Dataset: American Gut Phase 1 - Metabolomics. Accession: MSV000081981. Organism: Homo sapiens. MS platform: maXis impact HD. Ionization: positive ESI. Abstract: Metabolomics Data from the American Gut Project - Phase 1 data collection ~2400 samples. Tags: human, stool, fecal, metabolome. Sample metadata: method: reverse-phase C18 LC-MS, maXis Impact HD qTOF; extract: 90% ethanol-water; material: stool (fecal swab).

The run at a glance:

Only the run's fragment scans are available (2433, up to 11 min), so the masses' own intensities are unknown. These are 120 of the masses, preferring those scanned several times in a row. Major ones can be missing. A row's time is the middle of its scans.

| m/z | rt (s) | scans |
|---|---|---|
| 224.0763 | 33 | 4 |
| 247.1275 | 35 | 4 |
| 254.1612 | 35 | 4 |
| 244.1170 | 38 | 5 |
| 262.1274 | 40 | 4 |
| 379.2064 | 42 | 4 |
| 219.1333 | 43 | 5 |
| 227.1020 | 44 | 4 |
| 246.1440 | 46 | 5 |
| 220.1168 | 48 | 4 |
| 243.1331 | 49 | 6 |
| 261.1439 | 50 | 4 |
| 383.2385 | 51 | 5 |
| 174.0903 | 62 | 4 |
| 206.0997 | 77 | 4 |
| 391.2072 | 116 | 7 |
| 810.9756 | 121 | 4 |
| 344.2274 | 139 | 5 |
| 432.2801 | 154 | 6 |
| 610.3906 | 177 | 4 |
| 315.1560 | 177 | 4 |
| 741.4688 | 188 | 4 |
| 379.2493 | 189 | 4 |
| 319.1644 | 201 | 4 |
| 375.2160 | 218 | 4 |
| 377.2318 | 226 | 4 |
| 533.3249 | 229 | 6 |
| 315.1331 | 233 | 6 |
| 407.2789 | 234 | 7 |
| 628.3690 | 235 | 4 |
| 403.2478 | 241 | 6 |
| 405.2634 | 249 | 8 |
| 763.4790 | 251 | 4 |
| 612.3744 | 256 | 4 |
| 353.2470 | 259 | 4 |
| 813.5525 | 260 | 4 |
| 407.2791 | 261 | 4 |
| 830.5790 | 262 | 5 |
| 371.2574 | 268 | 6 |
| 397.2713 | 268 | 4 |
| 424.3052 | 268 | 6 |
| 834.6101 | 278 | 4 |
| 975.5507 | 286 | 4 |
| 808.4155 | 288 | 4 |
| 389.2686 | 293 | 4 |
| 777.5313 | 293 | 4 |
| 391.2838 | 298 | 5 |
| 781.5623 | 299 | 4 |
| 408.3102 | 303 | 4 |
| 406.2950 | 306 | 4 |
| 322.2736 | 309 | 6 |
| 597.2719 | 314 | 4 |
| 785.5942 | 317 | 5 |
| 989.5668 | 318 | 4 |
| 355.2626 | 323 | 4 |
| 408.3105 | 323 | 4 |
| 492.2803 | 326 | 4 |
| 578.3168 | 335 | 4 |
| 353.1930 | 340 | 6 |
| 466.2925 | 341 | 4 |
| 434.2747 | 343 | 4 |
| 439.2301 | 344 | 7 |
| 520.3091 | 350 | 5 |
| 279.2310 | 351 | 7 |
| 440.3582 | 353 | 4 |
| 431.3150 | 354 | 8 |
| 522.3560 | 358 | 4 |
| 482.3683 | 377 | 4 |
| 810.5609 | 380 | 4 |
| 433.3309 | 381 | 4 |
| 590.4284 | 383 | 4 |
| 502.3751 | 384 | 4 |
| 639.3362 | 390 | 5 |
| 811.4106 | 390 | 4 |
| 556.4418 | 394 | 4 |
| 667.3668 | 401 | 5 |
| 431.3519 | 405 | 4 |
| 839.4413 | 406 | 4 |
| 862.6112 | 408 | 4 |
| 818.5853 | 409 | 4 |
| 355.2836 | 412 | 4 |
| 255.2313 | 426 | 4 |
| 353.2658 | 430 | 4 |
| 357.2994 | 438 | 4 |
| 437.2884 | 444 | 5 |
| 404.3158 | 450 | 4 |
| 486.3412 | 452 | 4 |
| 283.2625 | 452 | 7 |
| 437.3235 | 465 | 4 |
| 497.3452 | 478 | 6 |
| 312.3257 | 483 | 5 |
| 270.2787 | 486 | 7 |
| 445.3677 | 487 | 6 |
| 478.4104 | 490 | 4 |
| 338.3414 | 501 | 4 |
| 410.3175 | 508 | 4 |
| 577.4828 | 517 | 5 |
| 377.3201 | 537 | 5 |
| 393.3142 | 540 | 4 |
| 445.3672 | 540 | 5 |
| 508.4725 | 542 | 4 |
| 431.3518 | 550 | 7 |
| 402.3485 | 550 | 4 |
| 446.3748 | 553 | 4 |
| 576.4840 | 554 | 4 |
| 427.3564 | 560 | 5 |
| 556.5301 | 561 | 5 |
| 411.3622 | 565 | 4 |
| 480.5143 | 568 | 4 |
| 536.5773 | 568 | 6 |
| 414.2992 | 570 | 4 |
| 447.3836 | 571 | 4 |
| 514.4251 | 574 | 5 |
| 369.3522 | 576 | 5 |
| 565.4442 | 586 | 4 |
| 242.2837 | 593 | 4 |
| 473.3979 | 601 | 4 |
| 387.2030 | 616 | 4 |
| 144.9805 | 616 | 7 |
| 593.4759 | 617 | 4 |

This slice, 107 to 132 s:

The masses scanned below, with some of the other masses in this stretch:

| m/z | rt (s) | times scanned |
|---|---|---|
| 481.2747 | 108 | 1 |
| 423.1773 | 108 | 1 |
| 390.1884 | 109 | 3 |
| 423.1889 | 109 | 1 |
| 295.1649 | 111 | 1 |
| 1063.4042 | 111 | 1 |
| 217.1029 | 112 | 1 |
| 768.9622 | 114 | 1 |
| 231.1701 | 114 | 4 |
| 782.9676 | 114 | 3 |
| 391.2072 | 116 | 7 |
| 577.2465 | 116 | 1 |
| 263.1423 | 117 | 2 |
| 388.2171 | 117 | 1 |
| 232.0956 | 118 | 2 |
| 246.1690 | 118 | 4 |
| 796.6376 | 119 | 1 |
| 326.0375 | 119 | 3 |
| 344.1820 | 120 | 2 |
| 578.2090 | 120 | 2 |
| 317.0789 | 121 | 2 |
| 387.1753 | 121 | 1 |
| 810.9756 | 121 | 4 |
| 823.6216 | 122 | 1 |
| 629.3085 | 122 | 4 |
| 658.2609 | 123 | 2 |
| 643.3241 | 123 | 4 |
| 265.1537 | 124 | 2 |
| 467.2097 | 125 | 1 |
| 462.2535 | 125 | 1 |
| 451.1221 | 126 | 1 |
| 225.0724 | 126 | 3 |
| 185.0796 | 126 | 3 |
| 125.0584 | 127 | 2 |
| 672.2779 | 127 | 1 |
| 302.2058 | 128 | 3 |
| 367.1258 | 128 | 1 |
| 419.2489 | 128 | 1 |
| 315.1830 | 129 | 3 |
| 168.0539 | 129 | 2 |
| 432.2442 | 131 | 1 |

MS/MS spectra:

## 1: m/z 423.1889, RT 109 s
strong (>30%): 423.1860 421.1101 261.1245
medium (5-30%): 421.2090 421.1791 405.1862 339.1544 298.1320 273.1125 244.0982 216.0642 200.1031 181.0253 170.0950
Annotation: Small ions: 170.0950 C12H12N+. No confident formula. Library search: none.

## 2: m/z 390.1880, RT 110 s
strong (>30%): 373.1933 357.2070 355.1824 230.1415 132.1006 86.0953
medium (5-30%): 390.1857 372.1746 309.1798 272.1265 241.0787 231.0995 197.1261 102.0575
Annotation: Best ion formula, uncertain: C16H28N3O8+. This scan alone may not settle the call.
Possible structures for C16H27N3O8 [M+H]+ (probability):
  Glu-Glu-Ile, CCC(C)C(NC(=O)C(CCC(=O)O)NC(=O)C(N)CCC(=O)O)C(=O)O: 0.11
  Glu-Glu-Leu, CC(C)CC(NC(=O)C(CCC(=O)O)NC(=O)C(N)CCC(=O)O)C(=O)O: 0.09
  none of these: 0.80
Annotated peaks:
  86.0953 C5H12N+
  132.1006 C6H14NO2+
  197.1261 C10H17N2O2+
  230.1415 C14H18N2O+•
  231.0995 C14H15O3+
  241.0787 C10H13N2O5+
  372.1746 C16H26N3O7+
  390.1857 C16H28N3O8+ precursor

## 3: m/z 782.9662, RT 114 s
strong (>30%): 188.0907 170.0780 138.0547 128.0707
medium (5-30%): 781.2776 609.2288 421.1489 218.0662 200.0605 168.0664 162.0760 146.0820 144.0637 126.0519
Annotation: Small ions: 138.0547 C7H8NO2+, 128.0707 C6H10NO2+. No confident formula. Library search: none.

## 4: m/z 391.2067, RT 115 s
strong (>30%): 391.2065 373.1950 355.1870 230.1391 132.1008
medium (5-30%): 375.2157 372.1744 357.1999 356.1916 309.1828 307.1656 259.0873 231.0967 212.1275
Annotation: Ion C17H31N2O8+, likely [M+H]+ of C17H30N2O8; structure open. Class: Carboxylic acids and derivatives.
Annotated peaks:
  132.1008 C6H14NO2+
  212.1275 C11H18NO3+
  230.1391 C14H18N2O+•
  231.0967 C9H15N2O5+
  373.1950 C17H29N2O7+
  391.2065 C17H31N2O8+ precursor

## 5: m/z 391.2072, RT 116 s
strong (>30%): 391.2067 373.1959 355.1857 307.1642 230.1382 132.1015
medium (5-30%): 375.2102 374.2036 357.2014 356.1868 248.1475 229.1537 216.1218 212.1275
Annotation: Ion C17H31N2O8+, likely [M+H]+ of C17H30N2O8; structure open.
Annotated peaks:
  132.1015 C6H14NO2+
  212.1275 C11H18NO3+
  216.1218 C10H18NO4+
  229.1537 C11H21N2O3+
  230.1382 C11H20NO4+
  248.1475 C11H22NO5+
  307.1642 C16H23N2O4+
  355.1857 C17H27N2O6+
  373.1959 C17H29N2O7+
  374.2036 C17H30N2O7+•
  391.2067 C17H31N2O8+ precursor

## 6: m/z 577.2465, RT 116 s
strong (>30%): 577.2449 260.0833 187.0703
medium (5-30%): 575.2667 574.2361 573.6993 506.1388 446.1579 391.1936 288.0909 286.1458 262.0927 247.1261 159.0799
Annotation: No confident formula. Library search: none.

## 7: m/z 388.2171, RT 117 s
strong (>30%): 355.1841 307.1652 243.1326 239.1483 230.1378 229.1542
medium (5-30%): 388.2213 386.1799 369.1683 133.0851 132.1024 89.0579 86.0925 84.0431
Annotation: Small ions: 89.0579 C4H9O2+. No confident formula. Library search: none.

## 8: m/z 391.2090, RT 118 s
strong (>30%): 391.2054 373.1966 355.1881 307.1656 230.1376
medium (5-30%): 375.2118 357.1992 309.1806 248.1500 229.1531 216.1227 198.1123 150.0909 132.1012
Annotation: Ion C17H31N2O8+, likely [M+H]+ of C17H30N2O8; structure open. Class: Carboxylic acids and derivatives.
Annotated peaks:
  132.1012 C6H14NO2+
  150.0909 C9H12NO+
  198.1123 C10H16NO3+
  216.1227 C10H18NO4+
  229.1531 C11H21N2O3+
  230.1376 C11H20NO4+
  309.1806 C16H25N2O4+
  373.1966 C17H29N2O7+
  391.2054 C17H31N2O8+ precursor

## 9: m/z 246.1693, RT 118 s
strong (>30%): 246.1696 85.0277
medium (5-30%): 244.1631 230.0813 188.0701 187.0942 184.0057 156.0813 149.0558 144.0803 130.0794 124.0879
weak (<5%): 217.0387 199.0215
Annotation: Best ion formula, uncertain: C12H24NO4+.

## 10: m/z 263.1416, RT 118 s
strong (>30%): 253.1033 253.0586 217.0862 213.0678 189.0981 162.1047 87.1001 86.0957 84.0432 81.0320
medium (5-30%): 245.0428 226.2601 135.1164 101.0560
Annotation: Small ions: 135.1164 C10H15+, 86.0957 C5H12N+. No confident formula. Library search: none.

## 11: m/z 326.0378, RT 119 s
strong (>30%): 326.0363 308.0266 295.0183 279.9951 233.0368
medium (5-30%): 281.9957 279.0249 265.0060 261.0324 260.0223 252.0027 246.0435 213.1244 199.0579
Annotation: Best ion formula, uncertain: C11H12N5O3S2+.
Annotated peaks:
  246.0435 C10H8N5OS+
  260.0223 C10H6N5O2S+
  265.0060 C9H7N5OS2+•
  295.0183 C10H9N5O2S2+•
  308.0266 C11H10N5O2S2+
  326.0363 C11H12N5O3S2+ precursor

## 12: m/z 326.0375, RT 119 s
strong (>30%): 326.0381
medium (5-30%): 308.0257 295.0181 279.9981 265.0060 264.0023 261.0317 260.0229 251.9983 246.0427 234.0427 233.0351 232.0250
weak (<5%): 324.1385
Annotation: [M+H]+ of C11H11N5O3S2, probably Urothion, CSc1c(C(O)CO)sc2nc3nc(N)[nH]c(=O)c3nc12.
Possible structures for C11H11N5O3S2 [M+H]+ (probability):
  Urothion, CSc1c(C(O)CO)sc2nc3nc(N)[nH]c(=O)c3nc12: 0.73
  none of these: 0.27
Annotated peaks:
  234.0427 C9H8N5OS+
  246.0427 C10H8N5OS+
  251.9983 C8H6N5OS2+
  260.0229 C10H6N5O2S+
  265.0060 C9H7N5OS2+•
  295.0181 C10H9N5O2S2+•
  308.0257 C11H10N5O2S2+
  326.0381 C11H12N5O3S2+ precursor

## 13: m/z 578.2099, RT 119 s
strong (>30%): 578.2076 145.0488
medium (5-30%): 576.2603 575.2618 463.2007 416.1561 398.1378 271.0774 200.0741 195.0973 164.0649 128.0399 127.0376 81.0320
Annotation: Precursor loses C6H10O5 to 416.1561. No confident formula. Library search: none.

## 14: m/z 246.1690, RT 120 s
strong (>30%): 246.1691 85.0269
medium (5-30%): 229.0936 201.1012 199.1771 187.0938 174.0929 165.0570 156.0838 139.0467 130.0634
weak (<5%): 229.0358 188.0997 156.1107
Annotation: Composition C12H24NO4+; not identified further.
Annotated peaks:
  85.0269 C4H5O2+
  130.0634 C9H8N+
  187.0938 C9H15O4+
  246.1691 C12H24NO4+ precursor

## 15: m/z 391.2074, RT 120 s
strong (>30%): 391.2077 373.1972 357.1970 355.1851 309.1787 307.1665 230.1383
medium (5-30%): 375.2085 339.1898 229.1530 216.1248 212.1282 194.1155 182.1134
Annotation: Ion C17H31N2O8+, likely [M+H]+ of C17H30N2O8; structure open. Class: Carboxylic acids and derivatives.
Annotated peaks:
  194.1155 C11H16NO2+
  212.1282 C11H18NO3+
  229.1530 C11H21N2O3+
  230.1383 C11H20NO4+
  309.1787 C16H25N2O4+
  355.1851 C17H27N2O6+
  391.2077 C17H31N2O8+ precursor

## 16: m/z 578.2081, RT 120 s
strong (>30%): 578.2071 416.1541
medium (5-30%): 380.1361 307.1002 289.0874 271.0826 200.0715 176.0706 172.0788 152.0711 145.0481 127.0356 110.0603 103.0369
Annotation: Precursor loses C6H10O5 to 416.1541. Small ions: 110.0603 C6H8NO+. No confident formula. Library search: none.

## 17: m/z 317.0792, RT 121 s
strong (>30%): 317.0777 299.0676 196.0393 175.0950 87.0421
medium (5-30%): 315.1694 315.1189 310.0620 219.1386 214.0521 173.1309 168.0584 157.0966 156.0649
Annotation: Precursor loses H2O to 299.0676. No confident formula. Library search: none.

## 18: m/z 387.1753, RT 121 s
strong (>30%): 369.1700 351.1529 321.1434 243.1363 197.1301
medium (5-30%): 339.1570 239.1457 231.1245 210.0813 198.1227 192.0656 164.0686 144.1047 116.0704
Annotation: Precursor loses 2 H2O to 351.1529. Small ions: 116.0704 C5H10NO2+. No confident formula. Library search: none.

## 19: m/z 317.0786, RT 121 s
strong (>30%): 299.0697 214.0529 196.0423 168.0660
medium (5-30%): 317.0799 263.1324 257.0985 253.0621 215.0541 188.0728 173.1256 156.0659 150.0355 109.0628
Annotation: Precursor loses CH2O2 + H2O to 253.0621. Ranked ion formulas (unconfirmed): C12H17N2O6S+, score 0.11. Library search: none.

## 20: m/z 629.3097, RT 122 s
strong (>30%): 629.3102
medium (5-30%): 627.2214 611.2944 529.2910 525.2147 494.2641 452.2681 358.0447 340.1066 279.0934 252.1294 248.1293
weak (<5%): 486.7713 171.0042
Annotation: Precursor loses H2O to 611.2944. No confident formula. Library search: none.

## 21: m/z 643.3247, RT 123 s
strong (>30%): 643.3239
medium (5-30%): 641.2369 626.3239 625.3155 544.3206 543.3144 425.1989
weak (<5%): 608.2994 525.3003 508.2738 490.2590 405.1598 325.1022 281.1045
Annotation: Ranked ion formulas (unconfirmed): C37H44FN4O5+, score 0.69; C31H51N2O10S+, score 0.26. The first would be C37H43FN4O5 as [M+H]+. Assuming C37H44FN4O5+: fragments: 625.3155 C37H42FN4O4+, 544.3206 C35H43FNO3+, 543.3144 C34H43N2O4+, 425.1989 C28H26FN2O+, 325.1022 C23H14FO+. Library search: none.

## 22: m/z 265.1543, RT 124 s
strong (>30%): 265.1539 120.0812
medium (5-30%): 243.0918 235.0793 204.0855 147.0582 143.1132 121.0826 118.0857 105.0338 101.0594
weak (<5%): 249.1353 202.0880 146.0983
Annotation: Ion C14H21N2O3+, likely [M+H]+ of C14H20N2O3; structure open.

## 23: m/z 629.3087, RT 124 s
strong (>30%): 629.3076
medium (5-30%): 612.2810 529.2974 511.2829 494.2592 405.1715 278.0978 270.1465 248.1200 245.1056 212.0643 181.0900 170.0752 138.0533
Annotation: Precursor loses NH3 to 612.2810. Ranked ion formulas (unconfirmed): C30H49N2O10S+, score 0.29. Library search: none.

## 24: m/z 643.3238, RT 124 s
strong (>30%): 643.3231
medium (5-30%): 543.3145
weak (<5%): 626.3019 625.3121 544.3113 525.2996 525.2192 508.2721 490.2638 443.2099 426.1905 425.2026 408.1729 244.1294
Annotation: Precursor loses H2O to 625.3121. No confident formula. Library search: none.

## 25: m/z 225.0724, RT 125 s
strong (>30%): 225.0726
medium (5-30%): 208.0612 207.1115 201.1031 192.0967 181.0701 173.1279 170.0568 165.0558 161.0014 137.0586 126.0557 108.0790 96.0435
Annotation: Best ion formula, uncertain: C9H14NaO5+. Another ion of the same compound would help confirm this.

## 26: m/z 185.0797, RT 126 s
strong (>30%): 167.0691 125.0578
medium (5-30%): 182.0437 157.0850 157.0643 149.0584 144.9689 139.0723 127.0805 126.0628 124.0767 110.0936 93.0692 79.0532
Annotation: Ion C9H13O4+, likely [M+H]+ of C9H12O4; structure open.
Annotated peaks:
  79.0532 C6H7+
  93.0692 C7H9+
  125.0578 C7H9O2+
  149.0584 C9H9O2+
  157.0850 C8H13O3+
  167.0691 C9H11O3+

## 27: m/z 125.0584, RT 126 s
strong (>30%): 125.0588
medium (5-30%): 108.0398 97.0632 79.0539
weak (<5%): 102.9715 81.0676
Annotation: Precursor loses CO to 97.0632, CO2 to 81.0676. Small ions: 79.0539 C6H7+. No confident formula. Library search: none.

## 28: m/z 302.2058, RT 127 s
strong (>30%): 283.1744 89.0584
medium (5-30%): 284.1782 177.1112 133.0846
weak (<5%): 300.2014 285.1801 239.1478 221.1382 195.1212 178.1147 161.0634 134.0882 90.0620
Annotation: Likely magnesium adduct ion: MgC16H31O2Na+.

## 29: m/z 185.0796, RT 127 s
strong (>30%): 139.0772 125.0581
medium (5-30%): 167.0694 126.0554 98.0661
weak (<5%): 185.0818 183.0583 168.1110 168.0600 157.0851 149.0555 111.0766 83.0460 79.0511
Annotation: Ion C9H13O4+, likely [M+H]+ of C9H12O4; structure open.
Annotated peaks:
  125.0581 C7H9O2+
  157.0851 C8H13O3+
  167.0694 C9H11O3+

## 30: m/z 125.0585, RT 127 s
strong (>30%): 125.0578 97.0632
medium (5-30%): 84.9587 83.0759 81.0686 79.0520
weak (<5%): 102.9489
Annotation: Precursor loses CO to 97.0632, CO2 to 81.0686, CH2O2 to 79.0520. No confident formula. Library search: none.

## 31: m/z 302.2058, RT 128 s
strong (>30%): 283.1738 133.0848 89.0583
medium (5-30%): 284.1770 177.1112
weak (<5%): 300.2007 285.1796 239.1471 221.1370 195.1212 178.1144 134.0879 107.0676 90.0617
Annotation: Likely magnesium adduct ion: MgC16H31O2Na+.

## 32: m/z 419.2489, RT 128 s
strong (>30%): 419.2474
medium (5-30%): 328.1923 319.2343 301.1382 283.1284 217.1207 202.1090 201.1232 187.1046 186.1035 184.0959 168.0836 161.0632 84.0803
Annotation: Best ion formula, uncertain: C18H35N4O7+.
Possible structures for C18H34N4O7 [M+H]+ (probability):
  bisucaberin B, NCCCCCN(O)C(=O)CCC(=O)NCCCCCN(O)C(=O)CCC(=O)O: 0.38
  none of these: 0.62
Annotated peaks:
  84.0803 C5H10N+
  184.0959 C9H14NO3+
  186.1035 C13H14O+•
  201.1232 C9H17N2O3+
  202.1090 C12H14N2O+•
  217.1207 C14H17O2+
  301.1382 C13H21N2O6+
  419.2474 C18H35N4O7+ precursor

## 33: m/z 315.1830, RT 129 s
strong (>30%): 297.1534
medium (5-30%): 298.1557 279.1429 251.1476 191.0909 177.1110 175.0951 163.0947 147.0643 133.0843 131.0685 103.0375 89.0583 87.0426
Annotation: Likely magnesium adduct ion: MgC15H31O3S+.

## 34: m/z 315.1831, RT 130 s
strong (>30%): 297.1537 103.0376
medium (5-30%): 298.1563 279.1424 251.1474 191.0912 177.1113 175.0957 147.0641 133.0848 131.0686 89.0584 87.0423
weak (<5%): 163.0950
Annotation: Likely magnesium adduct ion: MgC15H31O3S+.

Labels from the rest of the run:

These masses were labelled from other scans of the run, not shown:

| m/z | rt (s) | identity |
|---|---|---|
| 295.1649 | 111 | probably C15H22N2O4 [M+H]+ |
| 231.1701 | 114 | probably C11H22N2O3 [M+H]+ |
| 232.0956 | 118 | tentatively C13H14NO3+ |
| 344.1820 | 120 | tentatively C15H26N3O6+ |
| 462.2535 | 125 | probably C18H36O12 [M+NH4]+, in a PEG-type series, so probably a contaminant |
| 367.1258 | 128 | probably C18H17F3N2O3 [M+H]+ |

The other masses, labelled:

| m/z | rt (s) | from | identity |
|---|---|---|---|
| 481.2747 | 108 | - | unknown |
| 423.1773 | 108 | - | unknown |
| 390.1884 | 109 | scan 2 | tentatively C16H28N3O8+ |
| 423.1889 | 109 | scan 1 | unknown |
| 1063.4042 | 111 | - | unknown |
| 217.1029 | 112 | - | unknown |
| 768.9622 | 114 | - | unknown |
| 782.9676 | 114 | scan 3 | unknown |
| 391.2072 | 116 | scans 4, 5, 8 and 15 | probably C17H30N2O8 [M+H]+ |
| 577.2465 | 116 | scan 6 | unknown |
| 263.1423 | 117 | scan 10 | unknown |
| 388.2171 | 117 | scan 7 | unknown |
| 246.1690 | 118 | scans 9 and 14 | tentatively C12H24NO4+ |
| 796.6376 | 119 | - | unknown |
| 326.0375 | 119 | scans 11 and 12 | likely Urothion, C11H11N5O3S2 [M+H]+ |
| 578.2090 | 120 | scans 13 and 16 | unknown |
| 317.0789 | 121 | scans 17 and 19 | unknown |
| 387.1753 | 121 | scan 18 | unknown |
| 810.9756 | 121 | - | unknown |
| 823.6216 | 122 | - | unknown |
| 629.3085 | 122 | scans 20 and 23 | unknown |
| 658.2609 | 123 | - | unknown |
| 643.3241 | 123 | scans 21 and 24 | unknown |
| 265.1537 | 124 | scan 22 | probably C14H20N2O3 [M+H]+ |
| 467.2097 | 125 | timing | probably [M+Na]+ of the molecule that gives 462.2535 (C18H36O12), in a PEG-type series, so probably a contaminant |
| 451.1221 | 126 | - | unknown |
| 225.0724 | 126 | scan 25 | tentatively C9H14NaO5+ |
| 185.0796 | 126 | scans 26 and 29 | probably C9H12O4 [M+H]+ |
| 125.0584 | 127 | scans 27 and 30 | unknown |
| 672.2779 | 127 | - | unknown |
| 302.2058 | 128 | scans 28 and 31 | probably a magnesium adduct ion |
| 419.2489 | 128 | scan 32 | tentatively C18H35N4O7+ |
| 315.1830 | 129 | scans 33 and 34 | probably a magnesium adduct ion |
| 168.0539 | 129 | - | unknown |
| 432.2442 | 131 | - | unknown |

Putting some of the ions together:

- At 125 s, 2 masses probably come from one molecule, C18H36O12, in a PEG-type series, so probably a contaminant: 462.2535 [M+NH4]+ and 467.2097 [M+Na]+.